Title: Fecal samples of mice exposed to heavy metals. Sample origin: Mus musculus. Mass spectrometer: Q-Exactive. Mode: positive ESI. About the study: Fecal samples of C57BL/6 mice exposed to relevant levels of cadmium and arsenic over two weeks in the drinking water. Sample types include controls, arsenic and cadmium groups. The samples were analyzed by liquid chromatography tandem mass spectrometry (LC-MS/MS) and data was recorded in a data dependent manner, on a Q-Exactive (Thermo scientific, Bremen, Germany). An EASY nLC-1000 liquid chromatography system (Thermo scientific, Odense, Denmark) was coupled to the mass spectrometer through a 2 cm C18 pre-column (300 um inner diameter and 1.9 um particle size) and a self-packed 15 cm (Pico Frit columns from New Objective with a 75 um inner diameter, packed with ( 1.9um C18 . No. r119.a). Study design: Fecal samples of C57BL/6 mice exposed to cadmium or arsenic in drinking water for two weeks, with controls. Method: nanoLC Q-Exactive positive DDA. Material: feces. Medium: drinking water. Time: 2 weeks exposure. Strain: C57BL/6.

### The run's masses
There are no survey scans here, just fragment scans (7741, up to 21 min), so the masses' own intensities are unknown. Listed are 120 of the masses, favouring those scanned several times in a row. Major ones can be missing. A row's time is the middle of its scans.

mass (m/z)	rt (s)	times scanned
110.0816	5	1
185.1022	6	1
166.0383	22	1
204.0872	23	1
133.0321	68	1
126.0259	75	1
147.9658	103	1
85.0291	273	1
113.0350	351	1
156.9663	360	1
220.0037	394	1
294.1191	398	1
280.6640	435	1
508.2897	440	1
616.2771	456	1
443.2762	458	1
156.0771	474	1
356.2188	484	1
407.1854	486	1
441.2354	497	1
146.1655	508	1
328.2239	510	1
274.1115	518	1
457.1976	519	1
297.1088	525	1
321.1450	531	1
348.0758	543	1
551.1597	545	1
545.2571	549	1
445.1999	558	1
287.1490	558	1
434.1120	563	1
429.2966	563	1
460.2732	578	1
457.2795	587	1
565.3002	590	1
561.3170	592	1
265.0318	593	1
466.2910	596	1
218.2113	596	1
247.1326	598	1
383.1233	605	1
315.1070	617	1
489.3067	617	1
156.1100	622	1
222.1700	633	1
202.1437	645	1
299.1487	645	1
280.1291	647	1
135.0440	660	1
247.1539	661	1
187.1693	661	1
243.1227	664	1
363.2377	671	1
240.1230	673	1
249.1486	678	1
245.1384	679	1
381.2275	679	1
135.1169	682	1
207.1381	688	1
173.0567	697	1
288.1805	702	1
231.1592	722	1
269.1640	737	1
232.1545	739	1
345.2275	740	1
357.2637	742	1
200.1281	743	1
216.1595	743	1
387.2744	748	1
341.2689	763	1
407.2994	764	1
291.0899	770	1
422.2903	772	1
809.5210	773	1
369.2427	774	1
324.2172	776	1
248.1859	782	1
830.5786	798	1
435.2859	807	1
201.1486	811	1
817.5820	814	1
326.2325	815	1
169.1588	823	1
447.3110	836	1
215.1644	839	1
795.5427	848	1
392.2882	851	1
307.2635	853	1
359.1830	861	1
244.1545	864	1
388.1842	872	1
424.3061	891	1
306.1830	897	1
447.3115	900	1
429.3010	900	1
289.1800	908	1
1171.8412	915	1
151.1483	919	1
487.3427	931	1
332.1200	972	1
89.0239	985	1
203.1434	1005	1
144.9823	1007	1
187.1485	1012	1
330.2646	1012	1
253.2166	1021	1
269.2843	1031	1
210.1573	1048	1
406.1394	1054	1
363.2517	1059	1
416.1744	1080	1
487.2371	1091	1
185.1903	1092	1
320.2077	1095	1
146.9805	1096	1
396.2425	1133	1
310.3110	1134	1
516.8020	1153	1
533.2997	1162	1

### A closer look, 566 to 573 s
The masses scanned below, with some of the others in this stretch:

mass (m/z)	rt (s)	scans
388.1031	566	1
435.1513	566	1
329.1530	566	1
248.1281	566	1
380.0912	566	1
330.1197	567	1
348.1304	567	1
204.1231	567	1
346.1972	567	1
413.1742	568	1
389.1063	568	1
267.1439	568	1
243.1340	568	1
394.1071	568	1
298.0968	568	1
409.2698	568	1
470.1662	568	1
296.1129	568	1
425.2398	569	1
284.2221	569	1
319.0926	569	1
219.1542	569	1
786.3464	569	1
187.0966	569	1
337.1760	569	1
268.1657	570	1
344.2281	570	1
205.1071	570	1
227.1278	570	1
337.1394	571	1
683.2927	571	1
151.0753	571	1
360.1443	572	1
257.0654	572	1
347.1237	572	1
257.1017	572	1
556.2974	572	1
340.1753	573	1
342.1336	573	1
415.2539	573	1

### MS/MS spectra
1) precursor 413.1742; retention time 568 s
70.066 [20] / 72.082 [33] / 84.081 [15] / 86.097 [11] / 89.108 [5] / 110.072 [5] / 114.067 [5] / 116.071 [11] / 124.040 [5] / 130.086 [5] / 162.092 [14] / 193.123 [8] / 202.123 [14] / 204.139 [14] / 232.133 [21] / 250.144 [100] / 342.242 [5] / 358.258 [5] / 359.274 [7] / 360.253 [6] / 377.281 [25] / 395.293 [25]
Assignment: Small ions: 116.071 C5H10NO2+, 86.097 C5H12N+, 84.081 C5H10N+, 72.082 C4H10N+, 70.066 C4H8N+. Commonly read as 70.066 (proline immonium), though other structures fit. Ranked ion formulas (unconfirmed): C22H26ClN4O2+ 0.39.

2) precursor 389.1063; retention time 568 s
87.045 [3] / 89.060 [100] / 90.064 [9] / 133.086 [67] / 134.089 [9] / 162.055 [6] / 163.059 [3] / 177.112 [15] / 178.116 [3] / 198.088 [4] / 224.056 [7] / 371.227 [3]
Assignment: Ion formula probably C19H18NO8+. What was isolated is the M+1 isotope of that ion.

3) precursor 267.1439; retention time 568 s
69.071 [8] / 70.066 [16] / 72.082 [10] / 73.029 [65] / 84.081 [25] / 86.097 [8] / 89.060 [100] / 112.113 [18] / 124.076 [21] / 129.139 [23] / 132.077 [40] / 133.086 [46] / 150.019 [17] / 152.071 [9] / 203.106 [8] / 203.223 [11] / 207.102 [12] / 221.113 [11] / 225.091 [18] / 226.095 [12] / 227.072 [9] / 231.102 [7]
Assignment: Small ions: 129.139 C7H17N2+, 112.113 C7H14N+, 89.060 C4H9O2+, 86.097 C5H12N+, 84.081 C5H10N+, 73.029 C3H5O2+, 72.082 C4H10N+, 70.066 C4H8N+, 69.071 C5H9+. Commonly read as 89.060 (polyethylene glycol unit), 84.081 (lysine or pipecolate immonium), 70.066 (proline immonium), though other structures fit.

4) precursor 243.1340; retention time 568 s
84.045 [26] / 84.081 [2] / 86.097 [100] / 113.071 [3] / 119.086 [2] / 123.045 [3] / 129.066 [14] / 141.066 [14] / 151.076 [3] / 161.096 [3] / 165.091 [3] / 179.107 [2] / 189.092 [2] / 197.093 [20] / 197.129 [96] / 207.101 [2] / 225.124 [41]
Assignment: Ion C11H19N2O4+, likely [M+H]+ of C11H18N2O4; structure open. Likely class: Carboxylic acids and derivatives.
Annotated peaks:
  225.124: C11H17N2O3+ (H2O lost)
  197.129: C10H17N2O2+ (CH2O2 lost)
  197.093: C9H13N2O3+ (C2H6O lost)
  141.066: C6H9N2O2+
  129.066: C5H9N2O2+
  86.097: C5H12N+
  84.045: C4H6NO+
Ranked candidates for C11H18N2O4 [M+H]+:
  0.07 3-(5-butan-2-yl-3,6-dioxopiperazin-2-yl)propanoic acid, CCC(C)C1NC(=O)C(CCC(=O)O)NC1=O
  0.06 PyroglutamylIsoleucine, CCC(C)C(NC(=O)C1CCC(=O)N1)C(=O)O
  0.05 Pyroglutamylleucine, CC(C)CC(NC(=O)C1CCC(=O)N1)C(=O)O
  0.82 other

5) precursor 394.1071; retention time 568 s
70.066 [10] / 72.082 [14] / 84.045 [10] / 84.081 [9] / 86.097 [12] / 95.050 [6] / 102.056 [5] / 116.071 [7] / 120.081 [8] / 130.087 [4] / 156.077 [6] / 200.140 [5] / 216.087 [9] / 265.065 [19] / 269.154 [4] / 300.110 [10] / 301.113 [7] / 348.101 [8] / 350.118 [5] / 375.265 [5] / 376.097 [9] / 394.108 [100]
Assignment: Ion formula probably C17H20N3O6S+.
Annotated peaks:
  394.108: C17H20N3O6S+ precursor
  376.097: C17H18N3O5S+ (H2O lost)
  350.118: C16H20N3O4S+ (CO2 lost)
  348.101: C16H18N3O4S+ (CH2O2 lost)
  269.154: C16H19N3O+•
  265.065: C12H13N2O3S+
  216.087: C9H14NO5+
  156.077: C6H10N3O2+
  130.087: C6H12NO2+
  120.081: C8H10N+
  116.071: C5H10NO2+
  102.056: C4H8NO2+
  95.050: C6H7O+
  86.097: C5H12N+
  84.081: C5H10N+
  84.045: C4H6NO+
  72.082: C4H10N+
  70.066: C4H8N+

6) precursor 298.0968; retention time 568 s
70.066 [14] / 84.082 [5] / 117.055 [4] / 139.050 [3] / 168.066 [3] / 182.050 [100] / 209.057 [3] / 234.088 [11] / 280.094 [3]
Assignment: Ion C11H16N5O3S+, likely [M+H]+ of C11H15N5O3S; structure open. Likely class: Purine nucleosides.
Annotated peaks:
  234.088: C11H12N3O3+ (H4N2S lost)
  182.050: C6H8N5S+
  84.082: C5H10N+
  70.066: C4H8N+

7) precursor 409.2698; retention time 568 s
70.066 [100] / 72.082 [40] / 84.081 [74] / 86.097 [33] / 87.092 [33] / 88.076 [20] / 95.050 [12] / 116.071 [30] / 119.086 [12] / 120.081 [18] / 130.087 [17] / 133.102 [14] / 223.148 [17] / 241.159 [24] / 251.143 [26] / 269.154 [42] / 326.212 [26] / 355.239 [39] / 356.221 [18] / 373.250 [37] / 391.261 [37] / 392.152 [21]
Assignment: Ion formula probably C22H37N2O5+. A better scan would help confirm this.
Annotated peaks:
  391.261: C22H35N2O4+ (H2O lost)
  373.250: C22H33N2O3+ (2 H2O lost)
  355.239: C22H31N2O2+ (3 H2O lost)
  326.212: C21H28NO2+
  223.148: C17H19+
  133.102: C10H13+
  130.087: C6H12NO2+
  120.081: C8H10N+
  119.086: C9H11+
  116.071: C5H10NO2+
  95.050: C6H7O+
  88.076: C4H10NO+
  87.092: C4H11N2+
  86.097: C5H12N+
  84.081: C5H10N+
  72.082: C4H10N+
  70.066: C4H8N+

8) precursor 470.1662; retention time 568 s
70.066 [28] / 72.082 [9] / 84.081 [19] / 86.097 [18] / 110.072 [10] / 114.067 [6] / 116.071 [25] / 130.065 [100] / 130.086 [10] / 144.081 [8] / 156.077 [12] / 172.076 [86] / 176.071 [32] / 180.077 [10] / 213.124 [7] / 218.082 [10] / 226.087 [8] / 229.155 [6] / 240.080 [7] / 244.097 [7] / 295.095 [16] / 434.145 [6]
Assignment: [M+H]+ of C21H27NO11; a weak lead is O=C(O)Cc1cn(C2OCC(O)C(O)C2OC2OC(CO)C(O)C(O)C2O)c2ccccc12 or something close to it.
Annotated peaks:
  434.145: C21H24NO9+ (2 H2O lost)
  244.097: C14H14NO3+
  240.080: C18H10N+
  226.087: C14H12NO2+
  218.082: C12H12NO3+
  176.071: C10H10NO2+
  172.076: C11H10NO+
  144.081: C10H10N+
  130.086: C6H12NO2+
  130.065: C9H8N+
  116.071: C5H10NO2+
  86.097: C5H12N+
  84.081: C5H10N+
  72.082: C4H10N+
  70.066: C4H8N+

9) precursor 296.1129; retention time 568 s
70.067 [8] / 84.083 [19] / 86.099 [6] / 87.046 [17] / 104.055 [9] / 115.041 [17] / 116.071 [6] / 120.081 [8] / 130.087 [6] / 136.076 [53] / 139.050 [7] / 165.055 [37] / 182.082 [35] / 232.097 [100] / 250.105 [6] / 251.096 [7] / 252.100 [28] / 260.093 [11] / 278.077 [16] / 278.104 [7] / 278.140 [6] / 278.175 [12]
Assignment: Ion C14H18NO6+, likely [M+H]+ of C14H17NO6; structure open. Likely class: Carboxylic acids and derivatives.
Annotated peaks:
  278.104: C14H16NO5+ (H2O lost)
  260.093: C14H14NO4+ (2 H2O lost)
  252.100: C13H16O5+•
  232.097: C13H14NO3+ (CH2O2 + H2O lost)
  182.082: C9H12NO3+
  165.055: C9H9O3+
  136.076: C8H10NO+
  130.087: C6H12NO2+
  120.081: C8H10N+
  116.071: C5H10NO2+
Ranked candidates for C14H17NO6 [M+H]+:
  0.11 O=C(O)CCCC(=O)NC(Cc1ccc(O)cc1)C(=O)O (in silico)
  0.08 CC(CC(=O)O)C(=O)NC(Cc1ccc(O)cc1)C(=O)O
  0.81 other

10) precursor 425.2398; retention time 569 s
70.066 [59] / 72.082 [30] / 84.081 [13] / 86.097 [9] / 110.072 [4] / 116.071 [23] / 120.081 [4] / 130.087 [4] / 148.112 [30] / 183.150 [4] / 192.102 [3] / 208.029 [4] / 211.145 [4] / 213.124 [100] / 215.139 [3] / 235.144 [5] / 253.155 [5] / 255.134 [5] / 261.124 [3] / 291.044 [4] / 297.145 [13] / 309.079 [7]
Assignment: Ion formula C20H33N4O6+; adduct and structure open. Likely class: Polypeptides.
Annotated peaks:
  297.145: C14H21N2O5+
  255.134: C12H19N2O4+
  253.155: C13H21N2O3+
  235.144: C13H19N2O2+
  213.124: C10H17N2O3+
  211.145: C11H19N2O2+
  148.112: C10H14N+
  130.087: C6H12NO2+
  120.081: C8H10N+
  116.071: C5H10NO2+
  86.097: C5H12N+
  84.081: C5H10N+
  72.082: C4H10N+
  70.066: C4H8N+

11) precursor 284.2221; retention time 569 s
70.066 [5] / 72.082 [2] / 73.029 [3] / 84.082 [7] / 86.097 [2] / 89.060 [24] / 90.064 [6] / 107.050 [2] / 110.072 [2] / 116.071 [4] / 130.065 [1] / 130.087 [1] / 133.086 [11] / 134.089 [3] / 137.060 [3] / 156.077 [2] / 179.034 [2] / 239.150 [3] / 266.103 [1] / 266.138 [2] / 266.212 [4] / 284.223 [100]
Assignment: Ion formula probably C16H30NO3+.
Annotated peaks:
  284.223: C16H30NO3+ precursor
  266.212: C16H28NO2+ (H2O lost)
  137.060: C8H9O2+
  130.087: C6H12NO2+
  130.065: C9H8N+
  116.071: C5H10NO2+
  107.050: C7H7O+
  86.097: C5H12N+
  84.082: C5H10N+
  73.029: C3H5O2+
  72.082: C4H10N+
  70.066: C4H8N+

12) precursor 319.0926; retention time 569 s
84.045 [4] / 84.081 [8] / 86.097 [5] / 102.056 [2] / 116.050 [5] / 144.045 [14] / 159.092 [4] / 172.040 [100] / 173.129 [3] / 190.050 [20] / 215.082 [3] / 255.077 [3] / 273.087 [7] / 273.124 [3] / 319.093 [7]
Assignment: Ion C15H15N2O6+, likely [M+H]+ of C15H14N2O6; structure open. Likely class: Carboxylic acids and derivatives.
Annotated peaks:
  319.093: C15H15N2O6+ precursor
  273.087: C14H13N2O4+ (CH2O2 lost)
  190.050: C10H8NO3+
  172.040: C10H6NO2+
  159.092: C10H11N2+
  144.045: C9H6NO+
  116.050: C8H6N+
  84.081: C5H10N+
Ranked candidates for C15H14N2O6 [M+H]+:
  0.12 N#CC(=Cc1ccc(O)cc1)C(=O)NC(CCC(=O)O)C(=O)O (in silico)
  0.07 O=C(O)CCC(NC(=O)c1cc(=O)[nH]c2ccccc12)C(=O)O (in silico)
  0.81 other

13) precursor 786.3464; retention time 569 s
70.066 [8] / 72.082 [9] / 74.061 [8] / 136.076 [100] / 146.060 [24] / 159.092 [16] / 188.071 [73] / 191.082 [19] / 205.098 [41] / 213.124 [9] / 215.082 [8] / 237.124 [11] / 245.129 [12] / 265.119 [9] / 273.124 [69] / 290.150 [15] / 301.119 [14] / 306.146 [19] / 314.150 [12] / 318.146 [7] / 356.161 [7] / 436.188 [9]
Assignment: Small ions: 159.092 C10H11N2+, 74.061 C3H8NO+, 72.082 C4H10N+, 70.066 C4H8N+. Commonly read as 159.092 (tryptophan immonium), though other structures fit.

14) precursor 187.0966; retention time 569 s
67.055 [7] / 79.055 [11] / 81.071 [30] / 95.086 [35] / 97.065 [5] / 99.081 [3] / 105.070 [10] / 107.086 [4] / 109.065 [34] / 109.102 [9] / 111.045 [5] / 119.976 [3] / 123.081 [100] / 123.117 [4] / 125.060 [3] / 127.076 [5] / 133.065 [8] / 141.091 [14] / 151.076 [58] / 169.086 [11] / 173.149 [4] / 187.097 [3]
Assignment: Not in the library, but it fragments like a known compound (CC=CC(CC(=O)O)CC(=O)O) offset by +14.0157 = +CH2. Formula C9H14O4, [M+H]+. The formula is firmer than the structure.
Annotated peaks:
  187.097: C9H15O4+ precursor
  169.086: C9H13O3+ (H2O lost)
  151.076: C9H11O2+ (2 H2O lost)
  141.091: C8H13O2+ (CH2O2 lost)
  127.076: C7H11O2+ (C2H4O2 lost)
  123.081: C8H11O+ (CH2O2 + H2O lost)
  111.045: C6H7O2+ (C3H8O2 lost)
  109.065: C7H9O+ (C2H6O3 lost)
  105.070: C8H9+
  99.081: C6H11O+ (C3H4O3 lost)
  95.086: C7H11+ (C2H4O4 lost)
  81.071: C6H9+
  79.055: C6H7+

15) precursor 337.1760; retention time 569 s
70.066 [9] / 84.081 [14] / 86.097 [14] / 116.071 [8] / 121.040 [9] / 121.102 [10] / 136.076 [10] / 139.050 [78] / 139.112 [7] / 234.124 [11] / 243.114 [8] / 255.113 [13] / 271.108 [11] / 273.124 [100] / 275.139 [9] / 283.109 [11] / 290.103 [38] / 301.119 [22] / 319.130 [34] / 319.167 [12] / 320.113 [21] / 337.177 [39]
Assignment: Ion C17H25N2O5+, likely [M+H]+ of C17H24N2O5; structure open.
Annotated peaks:
  337.177: C17H25N2O5+ precursor
  319.167: C17H23N2O4+ (H2O lost)
  275.139: C15H19N2O3+ (C2H6O2 lost)
  273.124: C15H17N2O3+
  271.108: C15H15N2O3+
  255.113: C15H15N2O2+
  243.114: C14H15N2O2+
  139.112: C9H15O+
  139.050: C6H7N2O2+
  136.076: C8H10NO+
  121.102: C9H13+
  121.040: C6H5N2O+
  116.071: C5H10NO2+
  86.097: C5H12N+
  84.081: C5H10N+
  70.066: C4H8N+

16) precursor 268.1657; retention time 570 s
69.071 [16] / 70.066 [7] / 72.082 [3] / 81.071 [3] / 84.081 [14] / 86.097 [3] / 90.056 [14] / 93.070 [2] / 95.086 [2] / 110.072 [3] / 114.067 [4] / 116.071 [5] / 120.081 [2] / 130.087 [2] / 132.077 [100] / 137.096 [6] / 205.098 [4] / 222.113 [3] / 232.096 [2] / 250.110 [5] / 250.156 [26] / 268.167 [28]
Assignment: Ion C13H22N3O3+, likely [M+H]+ of C13H21N3O3; structure open. Likely class: Carboxylic acids and derivatives.
Annotated peaks:
  268.167: C13H22N3O3+ precursor
  250.156: C13H20N3O2+ (H2O lost)
  137.096: C9H13O+
  132.077: C4H10N3O2+
  116.071: C5H10NO2+
  114.067: C4H8N3O+
  90.056: C3H8NO2+
  84.081: C5H10N+
  70.066: C4H8N+
  69.071: C5H9+

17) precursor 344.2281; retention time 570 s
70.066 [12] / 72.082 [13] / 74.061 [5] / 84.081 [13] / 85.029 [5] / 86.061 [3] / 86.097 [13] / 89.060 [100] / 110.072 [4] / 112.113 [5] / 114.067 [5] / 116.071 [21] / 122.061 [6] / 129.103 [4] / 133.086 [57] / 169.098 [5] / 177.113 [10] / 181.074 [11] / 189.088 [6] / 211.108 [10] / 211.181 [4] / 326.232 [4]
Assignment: Ion formula C14H34NO8+; adduct and structure open. Likely class: Organooxygen compounds.
Annotated peaks:
  177.113: C8H17O4+
  133.086: C6H13O3+
  89.060: C4H9O2+
  85.029: C4H5O2+

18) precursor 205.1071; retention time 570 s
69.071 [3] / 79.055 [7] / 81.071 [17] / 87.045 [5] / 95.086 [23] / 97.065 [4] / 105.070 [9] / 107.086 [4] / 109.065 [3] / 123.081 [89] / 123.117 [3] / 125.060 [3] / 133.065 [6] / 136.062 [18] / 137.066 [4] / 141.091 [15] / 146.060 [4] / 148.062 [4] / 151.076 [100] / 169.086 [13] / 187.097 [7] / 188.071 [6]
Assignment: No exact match. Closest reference: Hydroxysebacic acid, O=C(O)CCCCCCC(O)CC(=O)O ([M+H]+ 219.1227), shifted by -14.0157 (-CH2). Likely C9H16O5, observed as [M+H]+. Treat the relationship as a lead only.
Annotated peaks:
  187.097: C9H15O4+ (H2O lost)
  169.086: C9H13O3+ (2 H2O lost)
  151.076: C9H11O2+ (3 H2O lost)
  141.091: C8H13O2+ (CH2O2 + H2O lost)
  133.065: C9H9O+
  123.081: C8H11O+
  109.065: C7H9O+
  105.070: C8H9+
  95.086: C7H11+
  81.071: C6H9+
  79.055: C6H7+

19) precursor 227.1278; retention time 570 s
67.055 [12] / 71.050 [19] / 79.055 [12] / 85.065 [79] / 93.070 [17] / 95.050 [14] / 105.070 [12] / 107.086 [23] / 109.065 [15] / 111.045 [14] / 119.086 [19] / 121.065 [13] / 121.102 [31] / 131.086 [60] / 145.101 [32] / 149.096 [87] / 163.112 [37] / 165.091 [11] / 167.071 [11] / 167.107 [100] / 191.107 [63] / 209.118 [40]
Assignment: [M+H]+ of C12H18O4; probably 12-hydroxyjasmonic acid, O=C(O)CC1CCC(=O)C1CC=CCCO or a near isomer. Likely class: Fatty Acyls.
Annotated peaks:
  209.118: C12H17O3+ (H2O lost)
  191.107: C12H15O2+ (2 H2O lost)
  167.107: C10H15O2+ (C2H4O2 lost)
  167.071: C9H11O3+ (C3H8O lost)
  165.091: C10H13O2+ (C2H6O2 lost)
  163.112: C11H15O+ (CH2O2 + H2O lost)
  149.096: C10H13O+ (C2H6O3 lost)
  145.101: C11H13+
  131.086: C10H11+
  121.102: C9H13+
  121.065: C8H9O+
  119.086: C9H11+
  111.045: C6H7O2+
  109.065: C7H9O+
  107.086: C8H11+
  105.070: C8H9+
  95.050: C6H7O+
  93.070: C7H9+
  85.065: C5H9O+
  79.055: C6H7+
  71.050: C4H7O+
  67.055: C5H7+
Ranked candidates for C12H18O4 [M+H]+:
  0.44 12-hydroxyjasmonic acid, O=C(O)CC1CCC(=O)C1CC=CCCO
  0.03 5-[2-(5-acetyloxolan-2-yl)ethyl]oxolan-2-one, CC(=O)C1CCC(CCC2CCC(=O)O2)O1
  0.53 other

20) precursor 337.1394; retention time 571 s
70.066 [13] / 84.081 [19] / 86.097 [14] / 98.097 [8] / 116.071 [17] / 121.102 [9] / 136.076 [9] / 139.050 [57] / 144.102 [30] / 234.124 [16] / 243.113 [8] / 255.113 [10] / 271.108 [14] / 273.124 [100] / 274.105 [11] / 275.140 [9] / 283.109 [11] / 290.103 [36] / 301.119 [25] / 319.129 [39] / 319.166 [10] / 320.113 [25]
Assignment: Ion formula C16H21N2O6+; adduct and structure open.
Annotated peaks:
  320.113: C16H18NO6+ (NH3 lost)
  319.129: C16H19N2O5+ (H2O lost)
  301.119: C16H17N2O4+ (2 H2O lost)
  290.103: C15H16NO5+ (CH5NO lost)
  283.109: C16H15N2O3+ (3 H2O lost)
  275.140: C15H19N2O3+ (CH2O3 lost)
  273.124: C15H17N2O3+ (CH2O2 + H2O lost)
  271.108: C15H15N2O3+
  255.113: C15H15N2O2+
  243.113: C14H15N2O2+ (C2H6O4 lost)
  144.102: C7H14NO2+
  139.050: C6H7N2O2+
  136.076: C8H10NO+
  121.102: C9H13+
  116.071: C5H10NO2+
  98.097: C6H12N+
  86.097: C5H12N+
  84.081: C5H10N+
  70.066: C4H8N+

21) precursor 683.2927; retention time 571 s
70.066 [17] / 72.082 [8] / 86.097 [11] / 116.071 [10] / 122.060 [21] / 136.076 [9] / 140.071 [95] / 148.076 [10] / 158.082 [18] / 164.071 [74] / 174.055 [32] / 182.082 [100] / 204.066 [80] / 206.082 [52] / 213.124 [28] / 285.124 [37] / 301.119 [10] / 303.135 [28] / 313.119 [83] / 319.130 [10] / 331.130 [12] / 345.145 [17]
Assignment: Small ions: 116.071 C5H10NO2+, 86.097 C5H12N+, 72.082 C4H10N+, 70.066 C4H8N+. Commonly read as 70.066 (proline immonium), though other structures fit.

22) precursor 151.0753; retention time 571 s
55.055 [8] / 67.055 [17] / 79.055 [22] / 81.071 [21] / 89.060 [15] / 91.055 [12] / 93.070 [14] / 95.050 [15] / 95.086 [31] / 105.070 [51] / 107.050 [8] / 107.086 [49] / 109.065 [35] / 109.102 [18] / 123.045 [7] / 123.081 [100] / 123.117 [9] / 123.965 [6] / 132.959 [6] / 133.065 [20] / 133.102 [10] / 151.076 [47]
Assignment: Ion formula C9H11O2+; adduct and structure open.
Annotated peaks:
  151.076: C9H11O2+ precursor
  133.065: C9H9O+ (H2O lost)
  123.081: C8H11O+ (CO lost)
  123.045: C7H7O2+ (C2H4 lost)
  109.065: C7H9O+ (C2H2O lost)
  107.086: C8H11+ (CO2 lost)
  107.050: C7H7O+ (C2H4O lost)
  105.070: C8H9+ (CH2O2 lost)
  95.086: C7H11+ (C2O2 lost)
  95.050: C6H7O+ (C3H4O lost)
  93.070: C7H9+ (C2H2O2 lost)
  91.055: C7H7+ (C2H4O2 lost)
  81.071: C6H9+ (C3H2O2 lost)
  79.055: C6H7+ (C3H4O2 lost)
  67.055: C5H7+ (C4H4O2 lost)
  55.055: C4H7+ (C5H4O2 lost)

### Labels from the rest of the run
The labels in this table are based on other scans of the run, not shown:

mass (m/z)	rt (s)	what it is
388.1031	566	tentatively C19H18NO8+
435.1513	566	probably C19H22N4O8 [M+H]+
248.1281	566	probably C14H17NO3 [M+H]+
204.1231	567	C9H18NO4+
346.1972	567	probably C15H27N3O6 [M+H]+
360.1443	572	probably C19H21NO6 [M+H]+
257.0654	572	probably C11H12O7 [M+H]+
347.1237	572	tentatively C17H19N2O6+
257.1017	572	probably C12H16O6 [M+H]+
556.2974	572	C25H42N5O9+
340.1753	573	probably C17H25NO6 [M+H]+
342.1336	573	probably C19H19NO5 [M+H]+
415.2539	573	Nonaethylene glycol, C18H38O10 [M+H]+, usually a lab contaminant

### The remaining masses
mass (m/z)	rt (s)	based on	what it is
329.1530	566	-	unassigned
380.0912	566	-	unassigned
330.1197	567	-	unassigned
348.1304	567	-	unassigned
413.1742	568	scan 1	unassigned
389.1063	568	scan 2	perhaps an isotope peak of C19H18NO8+
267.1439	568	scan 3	unassigned
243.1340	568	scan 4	probably C11H18N2O4 [M+H]+
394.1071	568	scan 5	tentatively C17H20N3O6S+
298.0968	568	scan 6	probably C11H15N5O3S [M+H]+
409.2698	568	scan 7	tentatively C22H37N2O5+
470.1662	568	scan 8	tentatively O=C(O)Cc1cn(C2OCC(O)C(O)C2OC2OC(CO)C(O)C(O)C2O)c2ccccc12 or an isomer, C21H27NO11 [M+H]+
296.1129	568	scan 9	probably C14H17NO6 [M+H]+
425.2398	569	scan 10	C20H33N4O6+
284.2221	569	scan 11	tentatively C16H30NO3+
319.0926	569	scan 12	probably C15H14N2O6 [M+H]+
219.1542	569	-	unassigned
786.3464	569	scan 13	unassigned
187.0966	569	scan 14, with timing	probably [M+H-H2O]+ of the molecule that gives 205.1071 (C9H16O5)
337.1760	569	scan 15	probably C17H24N2O5 [M+H]+
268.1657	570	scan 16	probably C13H21N3O3 [M+H]+
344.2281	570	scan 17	C14H34NO8+
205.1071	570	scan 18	probably C9H16O5 [M+H]+
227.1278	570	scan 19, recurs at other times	likely 12-hydroxyjasmonic acid or an isomer, C12H18O4 [M+H]+ (perhaps background, or a peak's tail)
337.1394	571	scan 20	C16H21N2O6+
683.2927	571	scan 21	unassigned
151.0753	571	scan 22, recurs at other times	C9H11O2+ (perhaps background, or a peak's tail)

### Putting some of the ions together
- At 570 s, 2 masses probably come from one molecule, C9H16O5: 205.1071 [M+H]+ and 187.0966 [M+H-H2O]+.